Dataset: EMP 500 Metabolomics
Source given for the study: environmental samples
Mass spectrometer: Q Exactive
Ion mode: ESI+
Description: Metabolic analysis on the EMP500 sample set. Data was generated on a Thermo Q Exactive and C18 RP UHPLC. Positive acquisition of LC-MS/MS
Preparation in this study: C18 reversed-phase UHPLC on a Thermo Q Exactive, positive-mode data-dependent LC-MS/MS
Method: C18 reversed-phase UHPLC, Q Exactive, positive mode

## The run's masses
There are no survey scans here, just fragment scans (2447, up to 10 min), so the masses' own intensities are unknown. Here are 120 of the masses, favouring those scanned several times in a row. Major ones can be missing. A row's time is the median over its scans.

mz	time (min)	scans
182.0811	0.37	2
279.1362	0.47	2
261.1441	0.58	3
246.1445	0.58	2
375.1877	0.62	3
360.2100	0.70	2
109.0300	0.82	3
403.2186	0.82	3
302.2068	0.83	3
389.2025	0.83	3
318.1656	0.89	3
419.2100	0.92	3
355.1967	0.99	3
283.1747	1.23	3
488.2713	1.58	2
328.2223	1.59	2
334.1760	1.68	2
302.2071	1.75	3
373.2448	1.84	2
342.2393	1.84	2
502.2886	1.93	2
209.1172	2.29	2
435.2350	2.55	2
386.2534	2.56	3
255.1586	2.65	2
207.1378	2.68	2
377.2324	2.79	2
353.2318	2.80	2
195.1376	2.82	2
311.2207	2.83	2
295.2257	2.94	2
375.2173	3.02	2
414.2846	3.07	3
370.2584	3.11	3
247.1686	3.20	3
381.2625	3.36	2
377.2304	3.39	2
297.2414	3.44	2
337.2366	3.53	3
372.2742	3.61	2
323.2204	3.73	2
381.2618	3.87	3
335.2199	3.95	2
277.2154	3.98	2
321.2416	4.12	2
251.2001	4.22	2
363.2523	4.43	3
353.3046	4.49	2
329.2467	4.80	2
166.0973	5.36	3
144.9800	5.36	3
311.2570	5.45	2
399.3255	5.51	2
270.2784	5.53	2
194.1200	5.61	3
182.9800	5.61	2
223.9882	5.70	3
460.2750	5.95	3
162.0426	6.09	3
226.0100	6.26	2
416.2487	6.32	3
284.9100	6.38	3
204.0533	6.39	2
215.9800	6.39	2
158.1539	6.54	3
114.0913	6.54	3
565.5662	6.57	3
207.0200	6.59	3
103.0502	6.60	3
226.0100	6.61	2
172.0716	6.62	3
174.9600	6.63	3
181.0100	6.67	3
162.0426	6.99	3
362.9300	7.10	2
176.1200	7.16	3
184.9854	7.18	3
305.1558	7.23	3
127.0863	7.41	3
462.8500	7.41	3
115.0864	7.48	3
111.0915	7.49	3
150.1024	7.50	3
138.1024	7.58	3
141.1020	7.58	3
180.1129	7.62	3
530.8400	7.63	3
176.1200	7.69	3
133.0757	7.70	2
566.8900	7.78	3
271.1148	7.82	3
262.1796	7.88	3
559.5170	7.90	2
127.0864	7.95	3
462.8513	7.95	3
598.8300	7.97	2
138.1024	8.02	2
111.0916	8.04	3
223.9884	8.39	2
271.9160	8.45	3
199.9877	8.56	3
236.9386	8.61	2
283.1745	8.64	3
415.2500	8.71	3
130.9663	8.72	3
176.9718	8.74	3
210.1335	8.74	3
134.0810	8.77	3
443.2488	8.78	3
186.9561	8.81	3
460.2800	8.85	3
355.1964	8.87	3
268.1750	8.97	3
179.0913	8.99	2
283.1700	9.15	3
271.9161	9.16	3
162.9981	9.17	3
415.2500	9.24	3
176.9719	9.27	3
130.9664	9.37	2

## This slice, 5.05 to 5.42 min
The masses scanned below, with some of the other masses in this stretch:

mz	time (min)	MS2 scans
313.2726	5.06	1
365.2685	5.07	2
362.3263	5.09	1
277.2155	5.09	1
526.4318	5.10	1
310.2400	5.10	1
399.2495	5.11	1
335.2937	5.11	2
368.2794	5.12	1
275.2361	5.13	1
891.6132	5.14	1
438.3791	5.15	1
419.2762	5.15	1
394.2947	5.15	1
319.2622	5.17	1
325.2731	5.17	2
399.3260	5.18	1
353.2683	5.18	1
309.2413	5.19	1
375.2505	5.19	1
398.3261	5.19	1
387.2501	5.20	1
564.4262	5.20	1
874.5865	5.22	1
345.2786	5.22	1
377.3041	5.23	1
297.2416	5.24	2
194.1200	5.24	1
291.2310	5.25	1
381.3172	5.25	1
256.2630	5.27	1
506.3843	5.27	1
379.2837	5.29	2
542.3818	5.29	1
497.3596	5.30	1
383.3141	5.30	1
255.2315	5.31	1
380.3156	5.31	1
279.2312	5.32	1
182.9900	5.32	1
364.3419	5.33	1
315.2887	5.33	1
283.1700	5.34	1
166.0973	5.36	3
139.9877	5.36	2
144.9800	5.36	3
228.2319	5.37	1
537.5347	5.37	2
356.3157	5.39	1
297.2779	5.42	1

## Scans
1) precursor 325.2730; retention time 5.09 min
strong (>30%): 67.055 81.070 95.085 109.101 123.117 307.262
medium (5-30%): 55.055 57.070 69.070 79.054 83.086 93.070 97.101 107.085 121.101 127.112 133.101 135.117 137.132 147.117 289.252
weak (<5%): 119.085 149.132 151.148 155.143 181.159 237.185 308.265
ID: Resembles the [M+H]+ spectrum of FA 20:3 (m/z 307.2632); the precursor differs by +H2O. That gives C20H37O3+. Probably water added: a hydrated form, or a less dehydrated ion of the same compound; the site is not known.
Peak assignments:
55.055: C4H7+
57.070: C4H9+
67.055: C5H7+
69.070: C5H9+
79.054: C6H7+
81.070: C6H9+
83.086: C6H11+
93.070: C7H9+
95.085: C7H11+
97.101: C7H13+
107.085: C8H11+
109.101: C8H13+
119.085: C9H11+
123.117: C9H15+
127.112: C8H15O+
133.101: C10H13+
135.117: C10H15+
137.132: C10H17+
147.117: C11H15+
149.132: C11H17+
151.148: C11H19+
155.143: C10H19O+
237.185: C15H25O2+
289.252: C20H33O+
307.262: C20H35O2+

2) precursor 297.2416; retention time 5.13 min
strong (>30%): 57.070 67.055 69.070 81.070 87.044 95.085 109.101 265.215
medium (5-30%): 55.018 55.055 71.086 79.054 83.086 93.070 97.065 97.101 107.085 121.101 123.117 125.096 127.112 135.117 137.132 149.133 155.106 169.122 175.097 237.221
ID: Composition C18H33O3+; not identified further.
Peak assignments:
55.018: C3H3O+
55.055: C4H7+
57.070: C4H9+
67.055: C5H7+
69.070: C5H9+
71.086: C5H11+
79.054: C6H7+
81.070: C6H9+
83.086: C6H11+
87.044: C4H7O2+
93.070: C7H9+
95.085: C7H11+
97.065: C6H9O+
97.101: C7H13+
107.085: C8H11+
109.101: C8H13+
123.117: C9H15+
125.096: C8H13O+
127.112: C8H15O+
135.117: C10H15+
137.132: C10H17+
149.133: C11H17+
155.106: C9H15O2+
169.122: C10H17O2+
237.221: C16H29O+
265.215: C17H29O2+

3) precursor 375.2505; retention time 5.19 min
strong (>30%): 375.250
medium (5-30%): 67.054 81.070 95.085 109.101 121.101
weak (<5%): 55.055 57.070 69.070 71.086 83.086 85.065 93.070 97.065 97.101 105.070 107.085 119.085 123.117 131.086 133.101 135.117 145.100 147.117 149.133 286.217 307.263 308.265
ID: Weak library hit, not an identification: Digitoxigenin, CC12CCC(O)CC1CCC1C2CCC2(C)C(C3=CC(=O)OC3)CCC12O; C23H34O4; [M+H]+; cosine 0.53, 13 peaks. Formula candidates: C23H35O4+ 0.41. Small ions: 149.133 C11H17+, 147.117 C11H15+, 145.100 C11H13+, 135.117 C10H15+, 133.101 C10H13+, 131.086 C10H11+, 123.117 C9H15+, 119.085 C9H11+, 109.101 C8H13+, 107.085 C8H11+, 105.070 C8H9+, 97.101 C7H13+, 95.085 C7H11+, 93.070 C7H9+, 85.065 C5H9O+, 83.086 C6H11+, 81.070 C6H9+, 71.086 C5H11+, 69.070 C5H9+, 67.054 C5H7+, 57.070 C4H9+, 55.055 C4H7+.

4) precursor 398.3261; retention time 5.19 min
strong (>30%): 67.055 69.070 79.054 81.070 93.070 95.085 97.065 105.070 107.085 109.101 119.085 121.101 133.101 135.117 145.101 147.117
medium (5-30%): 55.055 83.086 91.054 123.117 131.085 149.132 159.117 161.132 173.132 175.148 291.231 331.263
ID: Probably MG 20:3, C23H40O4, as [M+NH4]+.
Peak assignments:
55.055: C4H7+
67.055: C5H7+
69.070: C5H9+
79.054: C6H7+
81.070: C6H9+
83.086: C6H11+
91.054: C7H7+
93.070: C7H9+
95.085: C7H11+
97.065: C6H9O+
105.070: C8H9+
107.085: C8H11+
109.101: C8H13+
119.085: C9H11+
123.117: C9H15+
131.085: C10H11+
133.101: C10H13+
135.117: C10H15+
145.101: C11H13+
147.117: C11H15+
149.132: C11H17+
159.117: C12H15+
161.132: C12H17+
173.132: C13H17+
175.148: C13H19+
331.263: C22H35O2+

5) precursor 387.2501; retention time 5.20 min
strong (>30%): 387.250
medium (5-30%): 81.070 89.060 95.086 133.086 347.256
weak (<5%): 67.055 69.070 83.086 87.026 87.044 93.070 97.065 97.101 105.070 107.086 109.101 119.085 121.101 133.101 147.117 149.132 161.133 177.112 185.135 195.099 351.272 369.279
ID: Best ion formula, uncertain: C22H36NaO4+.
Peak assignments:
67.055: C5H7+
69.070: C5H9+
81.070: C6H9+
83.086: C6H11+
87.044: C4H7O2+
93.070: C7H9+
95.086: C7H11+
97.065: C6H9O+
97.101: C7H13+
105.070: C8H9+
107.086: C8H11+
109.101: C8H13+
119.085: C9H11+
133.101: C10H13+
147.117: C11H15+
149.132: C11H17+
161.133: C12H17+
195.099: C9H16NaO3+
387.250: C22H36NaO4+ precursor

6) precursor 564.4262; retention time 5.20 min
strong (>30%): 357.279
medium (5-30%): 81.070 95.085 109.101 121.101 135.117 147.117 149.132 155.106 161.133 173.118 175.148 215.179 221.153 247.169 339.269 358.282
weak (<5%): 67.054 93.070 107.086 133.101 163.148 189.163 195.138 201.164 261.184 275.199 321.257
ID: Best ion formula, uncertain: C33H58NO6+. A better scan would help confirm this.
Peak assignments:
67.054: C5H7+
81.070: C6H9+
95.085: C7H11+
107.086: C8H11+
109.101: C8H13+
135.117: C10H15+
147.117: C11H15+
149.132: C11H17+
155.106: C9H15O2+
161.133: C12H17+
173.118: C9H17O3+
175.148: C13H19+
195.138: C12H19O2+
215.179: C16H23+
221.153: C14H21O2+
247.169: C16H23O2+
275.199: C18H27O2+
357.279: C24H37O2+

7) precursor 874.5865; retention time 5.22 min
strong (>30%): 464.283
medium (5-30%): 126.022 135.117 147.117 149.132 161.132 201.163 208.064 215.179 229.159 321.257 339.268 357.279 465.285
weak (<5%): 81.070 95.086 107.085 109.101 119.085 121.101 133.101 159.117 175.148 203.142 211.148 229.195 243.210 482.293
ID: Likely formula C50H83NO9S ([M+H]+, ion C50H84NO9S+). Class: Steroids and steroid derivatives.
Peak assignments:
107.085: C8H11+
126.022: C2H8NO3S+
133.101: C10H13+
135.117: C10H15+
147.117: C11H15+
149.132: C11H17+
161.132: C12H17+
175.148: C13H19+
201.163: C15H21+
208.064: C7H14NO4S+
211.148: C16H19+
215.179: C16H23+
229.159: C16H21O+
321.257: C24H33+
339.268: C24H35O+
357.279: C24H37O2+
Candidates for C50H83NO9S [M+H]+, with the chance of each:
CC(CCC(=O)OC1CCC2(C)C(CCC3C2CC(O)C2(C)C(C(C)CCC(=O)NCCS(=O)(=O)O)CCC32)C1)C1CCC2C3C(O)CC4CC(O)CCC4(C)C3CCC12C 0.22
CC(CCC(=O)OC1CCC2(C)C(CCC3C2CC(O)C2(C)C(C(C)CCC(=O)NCCS(=O)(=O)O)CCC32)C1)C1CCC2C3CCC4CC(O)CCC4(C)C3CC(O)C12C (in silico) 0.12
CC(CCC(=O)OC1CCC2(C)C(C1)CC(O)C1C2CCC2(C)C(C(C)CCC(=O)NCCS(=O)(=O)O)CCC12)C1CCC2C3C(O)CC4CC(O)CCC4(C)C3CCC12C 0.09
CC(CCC(=O)OC1CC2CC(O)CCC2(C)C2CCC3(C)C(C(C)CCC(=O)NCCS(=O)(=O)O)CCC3C12)C1CCC2C3C(O)CC4CC(O)CCC4(C)C3CCC12C 0.04
something else 0.53

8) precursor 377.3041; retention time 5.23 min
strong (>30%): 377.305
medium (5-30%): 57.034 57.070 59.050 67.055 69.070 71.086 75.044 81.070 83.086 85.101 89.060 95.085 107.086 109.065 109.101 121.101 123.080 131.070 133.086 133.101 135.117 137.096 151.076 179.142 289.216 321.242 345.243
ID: Best ion formula, uncertain: C24H41O3+.
Peak assignments:
57.034: C3H5O+
57.070: C4H9+
59.050: C3H7O+
67.055: C5H7+
69.070: C5H9+
71.086: C5H11+
75.044: C3H7O2+
81.070: C6H9+
83.086: C6H11+
85.101: C6H13+
95.085: C7H11+
107.086: C8H11+
109.065: C7H9O+
109.101: C8H13+
123.080: C8H11O+
131.070: C6H11O3+
133.101: C10H13+
135.117: C10H15+
137.096: C9H13O+
151.076: C9H11O2+
179.142: C12H19O+
289.216: C19H29O2+
321.242: C20H33O3+
377.305: C24H41O3+ precursor
Candidates for C24H40O3 [M+H]+, with the chance of each:
CCCCCc1oc(C=CCCCCCCCCCCC(=O)O)c(C)c1C (in silico) 0.20
something else 0.80

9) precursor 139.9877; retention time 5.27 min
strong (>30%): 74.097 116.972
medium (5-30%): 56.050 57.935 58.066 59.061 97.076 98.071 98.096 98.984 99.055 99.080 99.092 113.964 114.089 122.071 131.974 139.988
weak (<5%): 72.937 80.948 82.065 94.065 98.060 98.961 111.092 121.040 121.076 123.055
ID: Reads as inorganic or metal-containing ion. A better scan would help confirm this.

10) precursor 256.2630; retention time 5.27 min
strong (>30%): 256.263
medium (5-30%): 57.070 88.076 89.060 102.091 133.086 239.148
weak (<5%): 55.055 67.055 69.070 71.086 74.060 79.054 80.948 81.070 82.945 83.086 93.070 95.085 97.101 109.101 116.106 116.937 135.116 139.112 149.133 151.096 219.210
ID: Composition C16H34NO+; not identified further.
Peak assignments:
55.055: C4H7+
57.070: C4H9+
67.055: C5H7+
69.070: C5H9+
71.086: C5H11+
74.060: C3H8NO+
79.054: C6H7+
81.070: C6H9+
83.086: C6H11+
88.076: C4H10NO+
93.070: C7H9+
95.085: C7H11+
97.101: C7H13+
102.091: C5H12NO+
109.101: C8H13+
116.106: C6H14NO+
135.116: C10H15+
139.112: C9H15O+
256.263: C16H34NO+ precursor

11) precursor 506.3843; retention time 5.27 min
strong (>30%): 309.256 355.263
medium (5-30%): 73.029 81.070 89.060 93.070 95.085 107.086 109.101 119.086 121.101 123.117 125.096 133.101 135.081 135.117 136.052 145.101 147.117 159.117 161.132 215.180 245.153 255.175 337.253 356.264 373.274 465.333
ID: Best ion formula, uncertain: C30H52NO5+.
Peak assignments:
73.029: C3H5O2+
81.070: C6H9+
93.070: C7H9+
95.085: C7H11+
107.086: C8H11+
109.101: C8H13+
119.086: C9H11+
123.117: C9H15+
125.096: C8H13O+
133.101: C10H13+
135.081: C9H11O+
135.117: C10H15+
145.101: C11H13+
147.117: C11H15+
159.117: C12H15+
161.132: C12H17+
215.180: C16H23+
245.153: C16H21O2+
255.175: C18H23O+
373.274: C24H37O3+

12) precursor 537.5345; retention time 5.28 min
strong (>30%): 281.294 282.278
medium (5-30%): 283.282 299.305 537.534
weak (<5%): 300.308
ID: Tentatively N-[2-(hexadecanoylamino)ethyl]hexadecanamide, CCCCCCCCCCCCCCCC(=O)NCCNC(=O)CCCCCCCCCCCCCCC or a related isomer (C34H68N2O2, [M+H]+).
Peak assignments:
281.294: C18H37N2+
282.278: C18H36NO+
299.305: C18H39N2O+
537.534: C34H69N2O2+ precursor

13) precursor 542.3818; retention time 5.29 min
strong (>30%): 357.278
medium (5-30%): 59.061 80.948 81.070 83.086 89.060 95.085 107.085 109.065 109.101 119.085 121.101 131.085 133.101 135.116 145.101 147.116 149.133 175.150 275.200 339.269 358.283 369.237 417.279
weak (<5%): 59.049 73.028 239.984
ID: Best ion formula, uncertain: C31H53NNaO5+. Another ion of the same compound would help confirm this.
Peak assignments:
59.049: C3H7O+
73.028: C3H5O2+
81.070: C6H9+
83.086: C6H11+
95.085: C7H11+
107.085: C8H11+
109.065: C7H9O+
109.101: C8H13+
119.085: C9H11+
131.085: C10H11+
133.101: C10H13+
135.116: C10H15+
145.101: C11H13+
147.116: C11H15+
149.133: C11H17+
275.200: C18H27O2+
339.269: C24H35O+

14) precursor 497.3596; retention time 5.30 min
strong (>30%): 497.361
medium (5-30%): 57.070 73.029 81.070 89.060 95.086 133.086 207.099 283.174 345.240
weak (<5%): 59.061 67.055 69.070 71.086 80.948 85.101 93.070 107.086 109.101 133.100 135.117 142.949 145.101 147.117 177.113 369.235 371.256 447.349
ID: Best ion formula, uncertain: C32H49O4+. A better scan would help confirm this.
Peak assignments:
57.070: C4H9+
67.055: C5H7+
69.070: C5H9+
71.086: C5H11+
73.029: C3H5O2+
81.070: C6H9+
85.101: C6H13+
93.070: C7H9+
95.086: C7H11+
107.086: C8H11+
109.101: C8H13+
133.100: C10H13+
135.117: C10H15+
145.101: C11H13+
147.117: C11H15+
345.240: C22H33O3+
371.256: C24H35O3+
447.349: C28H47O4+
497.361: C32H49O4+ precursor

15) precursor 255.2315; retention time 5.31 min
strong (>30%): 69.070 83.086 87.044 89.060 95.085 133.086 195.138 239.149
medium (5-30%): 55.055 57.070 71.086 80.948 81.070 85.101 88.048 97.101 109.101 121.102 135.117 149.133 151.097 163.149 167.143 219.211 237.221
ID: Likely formula C16H30O2 ([M+H]+, ion C16H31O2+).
Peak assignments:
55.055: C4H7+
57.070: C4H9+
69.070: C5H9+
71.086: C5H11+
81.070: C6H9+
83.086: C6H11+
85.101: C6H13+
87.044: C4H7O2+
95.085: C7H11+
97.101: C7H13+
109.101: C8H13+
135.117: C10H15+
167.143: C11H19O+
219.211: C16H27+
237.221: C16H29O+

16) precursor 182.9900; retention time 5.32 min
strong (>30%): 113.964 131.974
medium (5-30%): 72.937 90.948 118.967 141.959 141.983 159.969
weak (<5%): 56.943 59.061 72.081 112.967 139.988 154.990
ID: Reads as inorganic or metal-containing ion.

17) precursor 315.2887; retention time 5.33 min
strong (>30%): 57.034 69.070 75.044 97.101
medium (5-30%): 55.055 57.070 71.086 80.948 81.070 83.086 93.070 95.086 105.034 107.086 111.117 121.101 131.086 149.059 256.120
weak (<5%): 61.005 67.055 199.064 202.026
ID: Probably MG O-16:1, C19H38O3, as [M+H]+.
Peak assignments:
55.055: C4H7+
57.034: C3H5O+
57.070: C4H9+
69.070: C5H9+
71.086: C5H11+
75.044: C3H7O2+
81.070: C6H9+
83.086: C6H11+
93.070: C7H9+
95.086: C7H11+
97.101: C7H13+
107.086: C8H11+
111.117: C8H15+

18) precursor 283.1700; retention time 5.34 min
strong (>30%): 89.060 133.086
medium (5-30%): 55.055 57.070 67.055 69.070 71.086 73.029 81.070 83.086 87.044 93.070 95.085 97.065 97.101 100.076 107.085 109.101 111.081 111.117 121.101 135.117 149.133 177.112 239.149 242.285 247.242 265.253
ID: Best ion formula, uncertain: C19H23O2+. May be an in-source fragment.
Peak assignments:
55.055: C4H7+
57.070: C4H9+
67.055: C5H7+
69.070: C5H9+
71.086: C5H11+
73.029: C3H5O2+
81.070: C6H9+
83.086: C6H11+
87.044: C4H7O2+
93.070: C7H9+
95.085: C7H11+
97.065: C6H9O+
97.101: C7H13+
107.085: C8H11+
109.101: C8H13+
111.081: C7H11O+
111.117: C8H15+
135.117: C10H15+
149.133: C11H17+

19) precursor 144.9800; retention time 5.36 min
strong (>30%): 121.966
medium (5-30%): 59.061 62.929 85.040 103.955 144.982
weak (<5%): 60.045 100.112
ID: Reads as inorganic or metal-containing ion. A better scan would help confirm this.

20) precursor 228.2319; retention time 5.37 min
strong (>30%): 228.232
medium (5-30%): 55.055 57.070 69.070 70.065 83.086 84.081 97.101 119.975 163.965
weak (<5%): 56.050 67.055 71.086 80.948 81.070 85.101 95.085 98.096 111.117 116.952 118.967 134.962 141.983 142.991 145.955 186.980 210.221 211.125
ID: Likely formula C14H29NO ([M+H]+, ion C14H30NO+).
Peak assignments:
55.055: C4H7+
56.050: C3H6N+
57.070: C4H9+
67.055: C5H7+
69.070: C5H9+
70.065: C4H8N+
71.086: C5H11+
81.070: C6H9+
83.086: C6H11+
84.081: C5H10N+
85.101: C6H13+
95.085: C7H11+
97.101: C7H13+
98.096: C6H12N+
111.117: C8H15+
210.221: C14H28N+
228.232: C14H30NO+ precursor

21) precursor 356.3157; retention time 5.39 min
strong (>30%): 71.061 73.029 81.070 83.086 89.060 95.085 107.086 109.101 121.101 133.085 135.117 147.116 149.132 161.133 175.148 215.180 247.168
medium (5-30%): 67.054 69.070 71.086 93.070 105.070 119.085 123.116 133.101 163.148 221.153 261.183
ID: Likely formula C21H41NO3 ([M+H]+, ion C21H42NO3+). A better scan would help confirm this.
Peak assignments:
67.054: C5H7+
69.070: C5H9+
71.086: C5H11+
73.029: C3H5O2+
81.070: C6H9+
83.086: C6H11+
93.070: C7H9+
95.085: C7H11+
105.070: C8H9+
107.086: C8H11+
109.101: C8H13+
119.085: C9H11+
123.116: C9H15+
133.101: C10H13+
135.117: C10H15+
147.116: C11H15+
149.132: C11H17+
161.133: C12H17+
163.148: C12H19+
175.148: C13H19+

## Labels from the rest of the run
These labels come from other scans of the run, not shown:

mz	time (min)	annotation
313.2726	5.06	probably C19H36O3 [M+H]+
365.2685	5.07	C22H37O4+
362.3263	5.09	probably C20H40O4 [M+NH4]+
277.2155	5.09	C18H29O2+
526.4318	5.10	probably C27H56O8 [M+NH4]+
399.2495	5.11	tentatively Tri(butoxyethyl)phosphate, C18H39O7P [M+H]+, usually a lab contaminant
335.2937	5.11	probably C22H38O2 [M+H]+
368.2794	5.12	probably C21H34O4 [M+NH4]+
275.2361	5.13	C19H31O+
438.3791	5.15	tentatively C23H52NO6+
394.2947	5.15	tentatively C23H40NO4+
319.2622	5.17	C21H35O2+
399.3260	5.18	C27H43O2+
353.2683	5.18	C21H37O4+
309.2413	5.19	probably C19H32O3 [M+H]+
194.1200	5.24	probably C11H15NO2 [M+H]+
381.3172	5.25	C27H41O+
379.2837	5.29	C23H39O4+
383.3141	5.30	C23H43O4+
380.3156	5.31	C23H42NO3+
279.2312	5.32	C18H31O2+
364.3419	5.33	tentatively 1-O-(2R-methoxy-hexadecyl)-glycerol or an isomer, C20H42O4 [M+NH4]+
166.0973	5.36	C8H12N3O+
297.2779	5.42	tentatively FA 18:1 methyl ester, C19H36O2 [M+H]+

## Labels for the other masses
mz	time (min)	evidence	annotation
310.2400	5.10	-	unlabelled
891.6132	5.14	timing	probably [M+NH4]+ of the molecule that gives 874.5865 (C50H83NO9S)
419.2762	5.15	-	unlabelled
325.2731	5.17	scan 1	C20H37O3+
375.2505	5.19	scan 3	unlabelled
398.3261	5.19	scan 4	likely MG 20:3, C23H40O4 [M+NH4]+
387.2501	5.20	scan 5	tentatively C22H36NaO4+
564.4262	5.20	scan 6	tentatively C33H58NO6+
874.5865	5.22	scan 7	probably C50H83NO9S [M+H]+
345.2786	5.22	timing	probably [M+H-2H2O]+ of the molecule that gives 398.3261 (likely MG 20:3)
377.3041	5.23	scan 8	tentatively C24H41O3+
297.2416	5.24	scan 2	C18H33O3+
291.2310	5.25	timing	probably [M+H-H2O]+ of the molecule that gives 309.2413 (C19H32O3)
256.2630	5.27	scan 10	C16H34NO+
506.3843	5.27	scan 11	tentatively C30H52NO5+
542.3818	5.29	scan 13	tentatively C31H53NNaO5+
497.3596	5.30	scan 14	tentatively C32H49O4+
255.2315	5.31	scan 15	probably C16H30O2 [M+H]+
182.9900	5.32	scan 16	probably an inorganic or metal-containing ion
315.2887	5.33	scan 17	likely MG O-16:1, C19H38O3 [M+H]+
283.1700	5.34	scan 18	tentatively C19H23O2+
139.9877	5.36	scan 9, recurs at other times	probably an inorganic or metal-containing ion (perhaps background, or a peak's tail)
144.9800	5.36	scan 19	probably an inorganic or metal-containing ion
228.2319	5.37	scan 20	probably C14H29NO [M+H]+
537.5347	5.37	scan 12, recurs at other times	tentatively N-[2-(hexadecanoylamino)ethyl]hexadecanamide or an isomer, C34H68N2O2 [M+H]+, usually a lab contaminant (perhaps background, or a peak's tail)
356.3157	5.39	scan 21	probably C21H41NO3 [M+H]+

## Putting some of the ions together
- At 5.19 min, 2 masses probably come from one molecule, C19H32O3: 309.2413 [M+H]+ and 291.2310 [M+H-H2O]+.
- At 5.19 min, 2 masses probably come from one molecule, likely MG 20:3 (C23H40O4): 398.3261 [M+NH4]+ and 345.2786 [M+H-2H2O]+.
- At 5.22 min, 2 masses probably come from one molecule, C50H83NO9S: 874.5865 [M+H]+ and 891.6132 [M+NH4]+.